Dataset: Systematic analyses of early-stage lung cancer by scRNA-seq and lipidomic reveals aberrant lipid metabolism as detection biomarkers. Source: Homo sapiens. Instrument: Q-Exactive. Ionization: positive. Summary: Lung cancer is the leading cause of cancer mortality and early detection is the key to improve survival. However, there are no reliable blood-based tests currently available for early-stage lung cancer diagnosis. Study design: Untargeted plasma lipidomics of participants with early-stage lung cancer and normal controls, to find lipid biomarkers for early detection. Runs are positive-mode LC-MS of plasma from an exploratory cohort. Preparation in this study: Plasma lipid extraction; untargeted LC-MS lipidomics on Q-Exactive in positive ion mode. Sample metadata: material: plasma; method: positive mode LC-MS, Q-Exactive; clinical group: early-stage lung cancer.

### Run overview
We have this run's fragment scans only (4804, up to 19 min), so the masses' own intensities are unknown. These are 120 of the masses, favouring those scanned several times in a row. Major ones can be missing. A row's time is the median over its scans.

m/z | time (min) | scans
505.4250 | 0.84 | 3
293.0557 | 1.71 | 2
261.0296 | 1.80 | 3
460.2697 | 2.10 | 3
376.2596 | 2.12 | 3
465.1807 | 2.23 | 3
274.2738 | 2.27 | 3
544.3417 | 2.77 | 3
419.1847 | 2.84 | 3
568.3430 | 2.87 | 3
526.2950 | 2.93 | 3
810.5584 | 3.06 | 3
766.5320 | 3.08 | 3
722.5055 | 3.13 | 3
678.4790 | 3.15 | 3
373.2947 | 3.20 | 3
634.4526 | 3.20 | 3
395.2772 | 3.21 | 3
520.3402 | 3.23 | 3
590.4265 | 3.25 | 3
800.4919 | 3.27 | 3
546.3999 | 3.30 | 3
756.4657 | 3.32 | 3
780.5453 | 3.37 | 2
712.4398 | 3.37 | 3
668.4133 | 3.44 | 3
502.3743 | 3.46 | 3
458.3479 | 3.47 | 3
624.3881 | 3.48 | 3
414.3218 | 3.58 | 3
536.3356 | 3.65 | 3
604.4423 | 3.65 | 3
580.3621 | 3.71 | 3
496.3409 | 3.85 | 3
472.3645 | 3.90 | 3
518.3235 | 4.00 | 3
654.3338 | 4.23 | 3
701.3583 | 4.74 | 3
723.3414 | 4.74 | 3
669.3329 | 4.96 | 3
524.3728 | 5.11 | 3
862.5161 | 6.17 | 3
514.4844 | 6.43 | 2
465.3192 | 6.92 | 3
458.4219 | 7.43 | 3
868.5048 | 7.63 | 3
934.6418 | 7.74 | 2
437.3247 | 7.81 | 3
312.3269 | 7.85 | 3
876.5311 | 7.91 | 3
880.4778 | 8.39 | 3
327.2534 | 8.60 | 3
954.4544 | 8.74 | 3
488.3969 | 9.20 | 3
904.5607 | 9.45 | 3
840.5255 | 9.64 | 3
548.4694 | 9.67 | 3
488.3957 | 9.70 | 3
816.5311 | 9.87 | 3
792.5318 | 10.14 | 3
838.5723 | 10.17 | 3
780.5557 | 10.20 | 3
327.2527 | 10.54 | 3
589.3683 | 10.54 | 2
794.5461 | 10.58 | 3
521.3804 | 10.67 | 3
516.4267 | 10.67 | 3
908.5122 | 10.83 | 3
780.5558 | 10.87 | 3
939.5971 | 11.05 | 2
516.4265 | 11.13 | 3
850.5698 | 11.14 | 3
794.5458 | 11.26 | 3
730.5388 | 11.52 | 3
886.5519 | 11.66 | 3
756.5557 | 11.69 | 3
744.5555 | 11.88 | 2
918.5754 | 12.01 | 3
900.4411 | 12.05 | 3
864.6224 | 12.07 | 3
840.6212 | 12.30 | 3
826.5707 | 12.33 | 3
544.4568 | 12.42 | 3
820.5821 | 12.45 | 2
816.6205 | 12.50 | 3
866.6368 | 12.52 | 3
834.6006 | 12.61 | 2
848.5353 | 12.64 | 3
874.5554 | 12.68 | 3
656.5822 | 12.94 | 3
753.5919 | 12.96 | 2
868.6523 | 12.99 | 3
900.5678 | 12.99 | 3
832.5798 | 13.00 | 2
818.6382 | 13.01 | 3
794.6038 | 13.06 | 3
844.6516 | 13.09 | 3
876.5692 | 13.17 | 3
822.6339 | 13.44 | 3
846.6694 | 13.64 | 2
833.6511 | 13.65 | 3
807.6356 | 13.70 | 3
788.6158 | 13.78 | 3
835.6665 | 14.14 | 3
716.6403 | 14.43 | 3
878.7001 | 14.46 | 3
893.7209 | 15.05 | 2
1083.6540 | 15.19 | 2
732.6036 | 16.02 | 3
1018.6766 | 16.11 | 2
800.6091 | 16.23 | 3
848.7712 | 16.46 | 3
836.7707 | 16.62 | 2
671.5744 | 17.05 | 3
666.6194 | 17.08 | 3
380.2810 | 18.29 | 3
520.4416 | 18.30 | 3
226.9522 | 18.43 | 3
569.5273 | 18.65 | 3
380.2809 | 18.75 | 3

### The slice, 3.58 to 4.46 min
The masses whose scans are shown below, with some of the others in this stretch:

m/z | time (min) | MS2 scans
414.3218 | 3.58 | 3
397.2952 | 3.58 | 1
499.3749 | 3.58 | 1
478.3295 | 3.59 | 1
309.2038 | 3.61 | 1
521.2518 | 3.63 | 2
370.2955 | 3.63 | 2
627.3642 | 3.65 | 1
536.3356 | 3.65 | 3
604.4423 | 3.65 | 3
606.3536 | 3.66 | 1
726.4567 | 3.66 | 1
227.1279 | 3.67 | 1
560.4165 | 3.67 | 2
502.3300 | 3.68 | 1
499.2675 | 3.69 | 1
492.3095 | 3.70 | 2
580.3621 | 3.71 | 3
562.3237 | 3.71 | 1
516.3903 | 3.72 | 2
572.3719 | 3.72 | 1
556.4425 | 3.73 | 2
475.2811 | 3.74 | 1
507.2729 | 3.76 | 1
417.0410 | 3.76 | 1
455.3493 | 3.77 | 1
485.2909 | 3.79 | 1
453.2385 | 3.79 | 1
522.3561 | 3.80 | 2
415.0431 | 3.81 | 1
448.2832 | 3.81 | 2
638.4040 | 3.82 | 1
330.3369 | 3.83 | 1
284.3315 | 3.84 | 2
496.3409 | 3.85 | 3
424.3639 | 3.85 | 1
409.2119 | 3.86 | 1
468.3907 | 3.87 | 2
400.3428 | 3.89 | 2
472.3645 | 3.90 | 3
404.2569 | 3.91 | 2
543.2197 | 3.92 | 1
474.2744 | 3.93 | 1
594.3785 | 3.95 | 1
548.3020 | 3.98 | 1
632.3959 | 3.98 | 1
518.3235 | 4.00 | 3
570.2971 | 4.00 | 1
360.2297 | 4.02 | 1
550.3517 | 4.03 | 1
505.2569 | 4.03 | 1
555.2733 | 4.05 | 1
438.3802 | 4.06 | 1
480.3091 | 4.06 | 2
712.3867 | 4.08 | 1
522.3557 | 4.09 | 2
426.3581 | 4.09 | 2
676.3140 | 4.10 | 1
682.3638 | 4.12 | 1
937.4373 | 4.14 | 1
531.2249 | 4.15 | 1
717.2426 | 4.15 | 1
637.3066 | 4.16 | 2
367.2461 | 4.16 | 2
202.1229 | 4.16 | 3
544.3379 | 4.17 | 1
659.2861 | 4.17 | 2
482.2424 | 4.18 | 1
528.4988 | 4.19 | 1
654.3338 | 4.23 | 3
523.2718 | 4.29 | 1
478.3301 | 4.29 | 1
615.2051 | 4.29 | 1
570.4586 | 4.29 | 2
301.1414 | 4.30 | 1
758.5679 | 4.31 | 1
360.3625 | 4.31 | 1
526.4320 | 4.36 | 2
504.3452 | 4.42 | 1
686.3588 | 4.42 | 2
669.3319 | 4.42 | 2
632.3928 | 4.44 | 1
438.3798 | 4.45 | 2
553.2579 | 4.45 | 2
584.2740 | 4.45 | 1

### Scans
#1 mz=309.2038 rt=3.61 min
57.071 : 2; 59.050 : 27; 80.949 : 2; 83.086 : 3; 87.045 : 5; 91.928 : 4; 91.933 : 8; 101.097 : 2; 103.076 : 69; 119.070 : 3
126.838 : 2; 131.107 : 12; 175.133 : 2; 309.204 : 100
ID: Likely 2,2,4-Trimethyl-1,3-pentadienol diisobutyrate, CC(C)C(=O)OCC(C)(C)C(OC(=O)C(C)C)C(C)C (C16H30O4, [M+Na]+). Likely class: Carboxylic acids and derivatives. Another ion of the same compound would help confirm this.
Assigned peaks: 309.204: C16H30NaO4+ (precursor); 131.107: C7H15O2+ (C9H15NaO2 lost); 119.070: C5H11O3+ (C11H19NaO lost); 103.076: C5H11O2+ (piece *COC(=O)C(C)C); 87.045: C4H7O2+ (piece *OC(=O)C(C)C); 83.086: C6H11+; 59.050: C3H7O+

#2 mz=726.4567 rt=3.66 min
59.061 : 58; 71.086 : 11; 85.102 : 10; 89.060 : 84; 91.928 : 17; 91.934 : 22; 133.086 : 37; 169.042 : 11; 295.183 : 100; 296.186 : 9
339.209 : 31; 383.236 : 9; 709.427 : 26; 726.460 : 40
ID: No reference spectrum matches. Formula candidates: C37H64N3O11+ 0.20. Small ions: 89.060 C4H9O2+, 85.102 C6H13+, 71.086 C5H11+, 59.061 C2H7N2+. Possible markers: 89.060 (polyethylene glycol unit).

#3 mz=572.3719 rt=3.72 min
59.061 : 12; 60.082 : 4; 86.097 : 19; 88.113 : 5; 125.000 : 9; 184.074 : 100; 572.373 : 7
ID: Probably LPC 22:4, C30H54NO7P, as [M+H]+.
Assigned peaks: 572.373: C30H55NO7P+ (precursor); 184.074: C5H15NO4P+; 125.000: C2H6O4P+; 88.113: C5H14N+; 86.097: C5H12N+

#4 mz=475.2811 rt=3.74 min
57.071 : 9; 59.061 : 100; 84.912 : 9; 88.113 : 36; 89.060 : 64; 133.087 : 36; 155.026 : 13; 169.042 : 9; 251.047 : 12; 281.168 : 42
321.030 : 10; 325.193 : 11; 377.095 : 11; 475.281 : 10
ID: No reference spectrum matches. No formula scored well. Small ions: 89.060 C4H9O2+, 88.113 C5H14N+, 59.061 C2H7N2+, 57.071 C4H9+. Possible markers: 89.060 (polyethylene glycol unit).

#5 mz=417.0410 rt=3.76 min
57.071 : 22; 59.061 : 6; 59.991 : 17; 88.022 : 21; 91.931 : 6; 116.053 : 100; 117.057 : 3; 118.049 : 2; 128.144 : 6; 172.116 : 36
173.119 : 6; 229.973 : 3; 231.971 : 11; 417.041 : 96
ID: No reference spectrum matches. Formula candidates: C13H18N2NaO8S2+ 0.08. Small ions: 128.144 C8H18N+, 59.061 C2H7N2+, 57.071 C4H9+.

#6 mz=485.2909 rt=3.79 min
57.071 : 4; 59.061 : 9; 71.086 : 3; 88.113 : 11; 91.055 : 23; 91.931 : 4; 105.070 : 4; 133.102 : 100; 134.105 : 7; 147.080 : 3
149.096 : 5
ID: Likely CCCc1ccc(C2OC(C(O)CO)C3OC(c4ccc(CCC)cc4)OC(CCC)C3O2)cc1 (C29H40O6, [M+H]+).
Chance of each structure for C29H40O6 [M+H]+: 76% CCCc1ccc(C2OC(C(O)CO)C3OC(c4ccc(CCC)cc4)OC(CCC)C3O2)cc1; 24% none of these
Assigned peaks: 149.096: C10H13O+; 133.102: C10H13+; 105.070: C8H9+; 91.055: C7H7+ benzyl/tropylium

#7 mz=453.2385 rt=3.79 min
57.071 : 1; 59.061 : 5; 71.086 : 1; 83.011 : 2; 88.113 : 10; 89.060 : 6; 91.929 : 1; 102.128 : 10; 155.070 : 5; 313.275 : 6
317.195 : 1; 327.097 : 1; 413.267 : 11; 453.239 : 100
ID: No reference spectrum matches. No formula scored well. Small ions: 102.128 C6H16N+, 89.060 C4H9O2+, 88.113 C5H14N+, 71.086 C5H11+, 59.061 C2H7N2+, 57.071 C4H9+. Possible markers: 89.060 (polyethylene glycol unit).

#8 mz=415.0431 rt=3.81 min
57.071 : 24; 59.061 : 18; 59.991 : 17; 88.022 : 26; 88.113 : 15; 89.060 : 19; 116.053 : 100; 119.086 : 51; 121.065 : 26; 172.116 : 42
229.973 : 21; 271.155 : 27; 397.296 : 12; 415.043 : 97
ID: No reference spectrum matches. No formula scored well. Small ions: 119.086 C9H11+, 89.060 C4H9O2+, 88.113 C5H14N+, 59.061 C2H7N2+, 57.071 C4H9+. Possible markers: 89.060 (polyethylene glycol unit).

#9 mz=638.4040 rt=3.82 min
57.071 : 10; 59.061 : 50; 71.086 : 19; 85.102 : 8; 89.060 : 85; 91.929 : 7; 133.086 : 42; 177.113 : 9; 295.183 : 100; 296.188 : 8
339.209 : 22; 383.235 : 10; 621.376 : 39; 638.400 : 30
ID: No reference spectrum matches. Formula candidates: C33H56N3O9+ 0.24. Small ions: 89.060 C4H9O2+, 85.102 C6H13+, 71.086 C5H11+, 59.061 C2H7N2+, 57.071 C4H9+. Possible markers: 89.060 (polyethylene glycol unit).

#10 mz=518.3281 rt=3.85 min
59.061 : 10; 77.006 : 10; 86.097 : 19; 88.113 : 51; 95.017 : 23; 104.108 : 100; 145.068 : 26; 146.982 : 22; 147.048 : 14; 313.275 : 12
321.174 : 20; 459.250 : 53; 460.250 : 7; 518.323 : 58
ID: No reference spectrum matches. Formula candidates: C30H48NO4S+ 0.09. Small ions: 104.108 C5H14NO+, 88.113 C5H14N+, 86.097 C5H12N+, 59.061 C2H7N2+. Possible markers: 104.108 (choline), 86.097 (leucine or isoleucine immonium).

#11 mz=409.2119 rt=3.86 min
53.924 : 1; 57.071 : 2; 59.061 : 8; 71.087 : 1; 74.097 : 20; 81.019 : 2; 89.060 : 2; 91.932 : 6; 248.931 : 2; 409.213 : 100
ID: The ion is C21H35ClNaO4+. Another ion of the same compound would help confirm this.

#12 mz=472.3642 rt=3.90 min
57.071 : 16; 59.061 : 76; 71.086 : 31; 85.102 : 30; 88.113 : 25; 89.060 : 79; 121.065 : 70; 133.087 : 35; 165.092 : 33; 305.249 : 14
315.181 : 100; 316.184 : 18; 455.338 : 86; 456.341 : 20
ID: Tentative composition C26H50NO6+.
Assigned peaks: 455.338: C26H47O6+ (NH3 lost); 315.181: C16H27O6+ (C10H23N lost); 165.092: C10H13O2+; 121.065: C8H9O+; 85.102: C6H13+; 71.086: C5H11+; 57.071: C4H9+

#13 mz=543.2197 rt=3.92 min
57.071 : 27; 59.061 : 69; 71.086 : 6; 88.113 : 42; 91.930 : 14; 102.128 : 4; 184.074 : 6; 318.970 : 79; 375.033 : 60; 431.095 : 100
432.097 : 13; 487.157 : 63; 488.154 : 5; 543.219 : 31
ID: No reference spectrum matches. Formula candidates: C24H35N2O12+ 0.09. Losses from the precursor: C4H8 to 487.157. Small ions: 88.113 C5H14N+, 71.086 C5H11+, 59.061 C2H7N2+, 57.071 C4H9+.

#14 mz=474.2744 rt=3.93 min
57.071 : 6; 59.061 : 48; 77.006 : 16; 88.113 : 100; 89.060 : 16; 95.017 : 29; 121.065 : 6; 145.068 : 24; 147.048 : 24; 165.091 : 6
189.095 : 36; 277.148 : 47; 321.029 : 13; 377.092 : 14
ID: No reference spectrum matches. No formula scored well. Small ions: 89.060 C4H9O2+, 88.113 C5H14N+, 59.061 C2H7N2+, 57.071 C4H9+. Possible markers: 89.060 (polyethylene glycol unit).

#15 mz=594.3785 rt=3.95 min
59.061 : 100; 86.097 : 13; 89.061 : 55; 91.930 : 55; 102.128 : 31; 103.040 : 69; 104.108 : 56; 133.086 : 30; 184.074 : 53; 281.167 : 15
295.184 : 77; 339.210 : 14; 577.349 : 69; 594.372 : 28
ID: The ion is C29H57NO9P+. A better scan would help confirm this.
Assigned peaks: 577.349: C29H54O9P+ (NH3 lost); 184.074: C5H15NO4P+; 133.086: C6H13O3+; 104.108: C5H14NO+; 103.040: C4H7O3+; 102.128: C6H16N+; 89.061: C4H9O2+; 86.097: C5H12N+

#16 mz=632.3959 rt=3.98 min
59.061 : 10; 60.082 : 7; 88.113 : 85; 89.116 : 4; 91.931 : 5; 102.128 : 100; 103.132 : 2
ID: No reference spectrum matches. No formula scored well. Small ions: 102.128 C6H16N+, 88.113 C5H14N+, 60.082 C3H10N+, 59.061 C2H7N2+.

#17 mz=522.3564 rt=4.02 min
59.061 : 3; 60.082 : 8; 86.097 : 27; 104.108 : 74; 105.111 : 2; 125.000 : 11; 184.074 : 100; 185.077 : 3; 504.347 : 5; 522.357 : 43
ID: Fragments are those of a lysophosphatidylcholine. Mass fits LPC 18:1, C26H52NO7P, as [M+H]+.
Assigned peaks: 522.357: C26H53NO7P+ (precursor); 504.347: C26H51NO6P+ (H2O lost); 184.074: C5H15NO4P+; 125.000: C2H6O4P+; 104.108: C5H14NO+; 86.097: C5H12N+; 60.082: C3H10N+

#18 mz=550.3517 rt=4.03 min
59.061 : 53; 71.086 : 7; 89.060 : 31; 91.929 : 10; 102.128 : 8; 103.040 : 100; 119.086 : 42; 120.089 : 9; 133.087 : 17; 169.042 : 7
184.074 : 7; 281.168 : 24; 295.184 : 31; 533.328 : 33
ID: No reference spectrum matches. Formula candidates: C24H46F2N7O5+ 0.29; C29H48N3O7+ 0.25. Losses from the precursor: NH3 to 533.328. Small ions: 119.086 C9H11+, 103.040 C4H7O3+, 102.128 C6H16N+, 89.060 C4H9O2+, 71.086 C5H11+, 59.061 C2H7N2+. Possible markers: 89.060 (polyethylene glycol unit).

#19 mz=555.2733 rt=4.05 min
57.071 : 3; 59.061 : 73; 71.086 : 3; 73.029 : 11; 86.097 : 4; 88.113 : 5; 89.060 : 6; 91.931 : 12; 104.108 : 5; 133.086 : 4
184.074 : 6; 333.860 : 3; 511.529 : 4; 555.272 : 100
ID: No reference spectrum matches. No formula scored well. Small ions: 104.108 C5H14NO+, 89.060 C4H9O2+, 88.113 C5H14N+, 86.097 C5H12N+, 73.029 C3H5O2+, 59.061 C2H7N2+.

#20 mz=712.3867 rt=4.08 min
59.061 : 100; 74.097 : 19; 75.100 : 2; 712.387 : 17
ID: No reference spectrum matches. No formula scored well. Small ions: 74.097 C4H12N+, 59.061 C2H7N2+.

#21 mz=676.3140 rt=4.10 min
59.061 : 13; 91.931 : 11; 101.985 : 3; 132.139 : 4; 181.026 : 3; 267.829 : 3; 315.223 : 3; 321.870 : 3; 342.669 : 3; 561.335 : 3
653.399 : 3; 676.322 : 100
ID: Tentative composition C33H53NNaO8P2+. Another ion of the same compound would help confirm this.

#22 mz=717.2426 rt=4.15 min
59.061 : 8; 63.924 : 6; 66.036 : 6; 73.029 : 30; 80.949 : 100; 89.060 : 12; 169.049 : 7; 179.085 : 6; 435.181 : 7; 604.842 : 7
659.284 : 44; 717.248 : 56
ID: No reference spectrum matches. No formula scored well. Small ions: 89.060 C4H9O2+, 73.029 C3H5O2+, 59.061 C2H7N2+.

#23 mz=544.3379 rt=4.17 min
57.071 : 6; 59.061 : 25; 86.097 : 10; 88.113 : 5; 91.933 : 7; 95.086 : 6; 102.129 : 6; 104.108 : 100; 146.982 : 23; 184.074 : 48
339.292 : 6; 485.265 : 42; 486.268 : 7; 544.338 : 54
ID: Comes out with scan 17, and the two masses fit one molecule, C26H52NO7P, as [M+H]+ there and [M+Na]+ here. The ion is then C26H52NNaO7P+.
Assigned peaks: 544.338: C26H52NNaO7P+ (precursor); 485.265: C23H43NaO7P+ (C3H9N lost); 339.292: C21H39O3+; 146.982: C2H5NaO4P+; 104.108: C5H14NO+; 102.129: C6H16N+; 95.086: C7H11+; 88.113: C5H14N+; 86.097: C5H12N+; 57.071: C4H9+

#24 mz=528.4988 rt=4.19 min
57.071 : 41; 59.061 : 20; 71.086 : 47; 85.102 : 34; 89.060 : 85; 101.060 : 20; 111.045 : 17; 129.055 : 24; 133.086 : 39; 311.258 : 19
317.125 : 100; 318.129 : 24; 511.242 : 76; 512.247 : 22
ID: C32H66NO4+; most likely C32H62O4 as [M+NH4]+. No structure assigned.
Chance of each structure for C32H62O4 [M+NH4]+: 9% bis(11-methyldodecyl) hexanedioate, CC(C)CCCCCCCCCCOC(=O)CCCCC(=O)OCCCCCCCCCCC(C)C; 8% ditridecyl hexanedioate, CCCCCCCCCCCCCOC(=O)CCCCC(=O)OCCCCCCCCCCCCC; 83% none of these
Assigned peaks: 129.055: C6H9O3+; 111.045: C6H7O2+; 101.060: C5H9O2+; 85.102: C6H13+; 71.086: C5H11+; 57.071: C4H9+

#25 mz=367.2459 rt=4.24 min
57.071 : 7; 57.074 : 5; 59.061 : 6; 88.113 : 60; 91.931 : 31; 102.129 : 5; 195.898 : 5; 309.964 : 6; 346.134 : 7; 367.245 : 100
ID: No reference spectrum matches. No formula scored well. Small ions: 102.129 C6H16N+, 88.113 C5H14N+, 59.061 C2H7N2+, 57.071 C4H9+.

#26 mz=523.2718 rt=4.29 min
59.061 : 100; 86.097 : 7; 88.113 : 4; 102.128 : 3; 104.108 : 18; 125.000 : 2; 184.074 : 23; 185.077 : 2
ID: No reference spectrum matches. No formula scored well. Small ions: 104.108 C5H14NO+, 86.097 C5H12N+, 59.061 C2H7N2+. Possible markers: 104.108 (choline).

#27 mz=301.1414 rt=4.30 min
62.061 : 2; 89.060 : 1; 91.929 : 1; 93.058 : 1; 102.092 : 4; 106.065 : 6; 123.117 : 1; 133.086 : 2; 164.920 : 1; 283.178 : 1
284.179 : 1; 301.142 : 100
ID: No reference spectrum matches. No formula scored well. Small ions: 106.065 C7H8N+, 89.060 C4H9O2+, 62.061 C2H8NO+. Possible markers: 89.060 (polyethylene glycol unit).

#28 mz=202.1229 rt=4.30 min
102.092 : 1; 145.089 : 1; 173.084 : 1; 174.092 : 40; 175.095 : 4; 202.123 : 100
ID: Tentatively 6-ethoxy-2,4-dimethylquinoline, CCOc1ccc2nc(C)cc(C)c2c1 (C13H15NO, [M+H]+). Likely class: Quinolines and derivatives.
Chance of each structure for C13H15NO [M+H]+: 67% 6-ethoxy-2,4-dimethylquinoline, CCOc1ccc2nc(C)cc(C)c2c1; 33% none of these
Assigned peaks: 202.123: C13H16NO+ (precursor); 174.092: C11H12NO+ (C2H4 lost)

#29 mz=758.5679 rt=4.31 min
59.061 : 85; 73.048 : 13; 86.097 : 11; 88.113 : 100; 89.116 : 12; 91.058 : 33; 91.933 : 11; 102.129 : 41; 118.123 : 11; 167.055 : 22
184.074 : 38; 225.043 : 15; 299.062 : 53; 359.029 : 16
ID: Tentative composition C42H81NO8P+.

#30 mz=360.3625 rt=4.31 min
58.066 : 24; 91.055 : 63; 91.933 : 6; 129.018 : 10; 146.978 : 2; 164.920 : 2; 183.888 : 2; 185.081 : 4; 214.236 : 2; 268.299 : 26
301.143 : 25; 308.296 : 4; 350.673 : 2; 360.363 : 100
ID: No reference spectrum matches. No formula scored well. Small ions: 91.055 C7H7+, 58.066 C3H8N+. Possible markers: 91.055 (benzyl or tropylium).

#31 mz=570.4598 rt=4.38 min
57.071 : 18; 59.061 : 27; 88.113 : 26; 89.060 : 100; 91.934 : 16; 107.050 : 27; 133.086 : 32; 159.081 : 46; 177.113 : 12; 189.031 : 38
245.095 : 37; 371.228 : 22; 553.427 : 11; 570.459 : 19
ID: The ion is C29H64NO9+. A better scan would help confirm this.
Assigned peaks: 570.459: C29H64NO9+ (precursor); 371.228: C16H35O9+ (C13H29N lost); 177.113: C8H17O4+; 159.081: C11H11O+; 133.086: C6H13O3+; 107.050: C7H7O+; 89.060: C4H9O2+; 57.071: C4H9+

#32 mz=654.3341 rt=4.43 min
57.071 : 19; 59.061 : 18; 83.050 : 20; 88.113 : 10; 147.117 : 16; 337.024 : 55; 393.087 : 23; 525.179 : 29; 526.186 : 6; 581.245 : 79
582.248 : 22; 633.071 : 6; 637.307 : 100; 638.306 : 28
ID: Tentative composition C33H54NO8P2+.
Assigned peaks: 638.306: C32H50NO8P2+ (CH4 lost); 637.307: C33H51O8P2+ (NH3 lost); 581.245: C29H43O8P2+ (C4H11N lost); 525.179: C25H35O8P2+ (C8H19N lost); 393.087: C15H23O8P2+; 147.117: C11H15+; 83.050: C5H7O+; 57.071: C4H9+

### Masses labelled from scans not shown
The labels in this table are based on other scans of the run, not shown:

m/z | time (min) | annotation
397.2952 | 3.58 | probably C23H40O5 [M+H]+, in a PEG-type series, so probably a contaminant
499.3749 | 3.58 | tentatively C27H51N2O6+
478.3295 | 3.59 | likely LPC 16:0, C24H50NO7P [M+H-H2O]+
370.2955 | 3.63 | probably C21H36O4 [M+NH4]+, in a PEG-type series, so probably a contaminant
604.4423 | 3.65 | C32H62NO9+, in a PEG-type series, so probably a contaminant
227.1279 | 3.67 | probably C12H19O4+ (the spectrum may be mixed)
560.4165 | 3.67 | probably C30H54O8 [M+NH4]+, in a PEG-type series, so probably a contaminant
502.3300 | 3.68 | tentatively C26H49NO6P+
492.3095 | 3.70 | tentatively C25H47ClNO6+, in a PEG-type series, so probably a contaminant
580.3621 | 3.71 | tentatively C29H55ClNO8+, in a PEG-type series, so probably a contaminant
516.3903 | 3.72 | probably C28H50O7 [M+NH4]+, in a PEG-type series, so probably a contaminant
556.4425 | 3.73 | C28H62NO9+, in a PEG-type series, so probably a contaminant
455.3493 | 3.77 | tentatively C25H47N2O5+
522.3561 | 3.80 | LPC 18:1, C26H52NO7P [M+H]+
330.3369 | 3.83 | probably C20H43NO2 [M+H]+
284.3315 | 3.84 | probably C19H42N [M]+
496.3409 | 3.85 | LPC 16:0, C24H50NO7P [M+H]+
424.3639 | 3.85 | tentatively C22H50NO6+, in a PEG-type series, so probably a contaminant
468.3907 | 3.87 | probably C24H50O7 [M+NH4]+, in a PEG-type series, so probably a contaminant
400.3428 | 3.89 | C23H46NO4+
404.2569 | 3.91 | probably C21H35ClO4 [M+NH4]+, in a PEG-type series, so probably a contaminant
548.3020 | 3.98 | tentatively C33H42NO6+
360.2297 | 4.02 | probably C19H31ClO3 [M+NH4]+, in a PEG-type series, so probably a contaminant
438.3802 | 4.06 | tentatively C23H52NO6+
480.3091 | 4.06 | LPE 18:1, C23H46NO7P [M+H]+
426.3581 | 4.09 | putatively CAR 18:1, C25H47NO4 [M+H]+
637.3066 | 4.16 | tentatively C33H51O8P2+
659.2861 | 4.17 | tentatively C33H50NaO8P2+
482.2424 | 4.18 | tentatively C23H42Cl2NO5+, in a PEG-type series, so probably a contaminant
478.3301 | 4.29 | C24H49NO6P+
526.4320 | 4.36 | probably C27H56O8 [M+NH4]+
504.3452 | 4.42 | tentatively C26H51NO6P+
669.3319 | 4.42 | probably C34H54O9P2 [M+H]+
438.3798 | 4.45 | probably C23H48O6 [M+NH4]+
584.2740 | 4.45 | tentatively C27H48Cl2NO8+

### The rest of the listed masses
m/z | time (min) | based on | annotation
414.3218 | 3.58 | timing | probably [M+NH4]+ of the molecule that gives 397.2952 (C23H40O5), in a PEG-type series, so probably a contaminant
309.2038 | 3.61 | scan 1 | likely 2,2,4-Trimethyl-1,3-pentadienol diisobutyrate, C16H30O4 [M+Na]+, usually a lab contaminant
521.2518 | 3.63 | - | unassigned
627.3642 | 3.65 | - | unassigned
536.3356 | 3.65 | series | probably a PEG-type polymer or detergent, in a series 44.026 Da apart in neutral mass
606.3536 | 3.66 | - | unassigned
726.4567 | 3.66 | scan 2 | unassigned
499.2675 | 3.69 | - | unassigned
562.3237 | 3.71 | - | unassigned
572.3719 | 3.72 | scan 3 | likely LPC 22:4, C30H54NO7P [M+H]+
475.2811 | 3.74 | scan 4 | unassigned
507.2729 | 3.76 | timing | probably [M+Na]+ of the molecule that gives 485.2909 (C29H40O6)
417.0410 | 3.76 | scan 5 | unassigned
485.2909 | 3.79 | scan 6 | likely CCCc1ccc(C2OC(C(O)CO)C3OC(c4ccc(CCC)cc4)OC(CCC)C3O2)cc1, C29H40O6 [M+H]+
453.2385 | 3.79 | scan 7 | unassigned
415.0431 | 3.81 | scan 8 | unassigned
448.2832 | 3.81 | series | probably a PEG-type polymer or detergent, in a series 44.026 Da apart in neutral mass
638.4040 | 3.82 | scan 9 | unassigned
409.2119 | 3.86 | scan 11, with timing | probably [M+Na]+ of the molecule that gives 404.2569 (C21H35ClO4), in a PEG-type series, so probably a contaminant
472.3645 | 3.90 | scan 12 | tentatively C26H50NO6+, in a PEG-type series, so probably a contaminant
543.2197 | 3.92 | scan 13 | unassigned
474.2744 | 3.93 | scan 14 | unassigned
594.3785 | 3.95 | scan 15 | probably C29H57NO9P+
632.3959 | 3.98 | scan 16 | unassigned
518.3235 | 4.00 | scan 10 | unassigned
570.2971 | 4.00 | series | probably a PEG-type polymer or detergent, in a series 44.026 Da apart in neutral mass
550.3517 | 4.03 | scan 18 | unassigned
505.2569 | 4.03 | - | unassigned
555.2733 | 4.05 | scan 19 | unassigned
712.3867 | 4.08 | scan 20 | unassigned
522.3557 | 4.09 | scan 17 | LPC 18:1, C26H52NO7P [M+H]+
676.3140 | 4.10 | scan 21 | tentatively C33H53NNaO8P2+
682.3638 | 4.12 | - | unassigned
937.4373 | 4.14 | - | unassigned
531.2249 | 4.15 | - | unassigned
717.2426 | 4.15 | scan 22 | unassigned
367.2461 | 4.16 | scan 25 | unassigned
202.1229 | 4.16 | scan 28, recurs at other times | tentatively 6-ethoxy-2,4-dimethylquinoline, C13H15NO [M+H]+ (perhaps background, or a peak's tail)
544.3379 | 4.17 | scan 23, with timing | probably [M+Na]+ of the molecule that gives 522.3557 (LPC 18:1)
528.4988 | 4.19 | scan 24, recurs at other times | probably C32H62O4 [M+NH4]+ (perhaps background, or a peak's tail)
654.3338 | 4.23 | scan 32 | tentatively C33H54NO8P2+
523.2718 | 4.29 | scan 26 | unassigned
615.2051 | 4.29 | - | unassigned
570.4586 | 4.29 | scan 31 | probably C29H64NO9+
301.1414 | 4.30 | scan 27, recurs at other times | unassigned (perhaps background, or a peak's tail)
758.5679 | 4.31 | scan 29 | tentatively C42H81NO8P+
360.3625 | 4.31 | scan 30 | unassigned
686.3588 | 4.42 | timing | probably [M+NH4]+ of the molecule that gives 669.3319 (C34H54O9P2)
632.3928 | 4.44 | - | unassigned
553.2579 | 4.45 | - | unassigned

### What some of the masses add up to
- At 3.58 min, 2 masses probably come from one molecule, C23H40O5, in a PEG-type series, so probably a contaminant: 397.2952 [M+H]+ and 414.3218 [M+NH4]+.
- At 3.79 min, 2 masses probably come from one molecule, likely CCCc1ccc(C2OC(C(O)CO)C3OC(c4ccc(CCC)cc4)OC(CCC)C3O2)cc1 (C29H40O6): 485.2909 [M+H]+ and 507.2729 [M+Na]+.
- At 3.91 min, 2 masses probably come from one molecule, C21H35ClO4, in a PEG-type series, so probably a contaminant: 404.2569 [M+NH4]+ and 409.2119 [M+Na]+.
- At 4.09 min, 2 masses probably come from one molecule, LPC 18:1 (C26H52NO7P): 522.3557 [M+H]+ and 544.3379 [M+Na]+.
- At 4.42 min, 2 masses probably come from one molecule, C34H54O9P2: 669.3319 [M+H]+ and 686.3588 [M+NH4]+.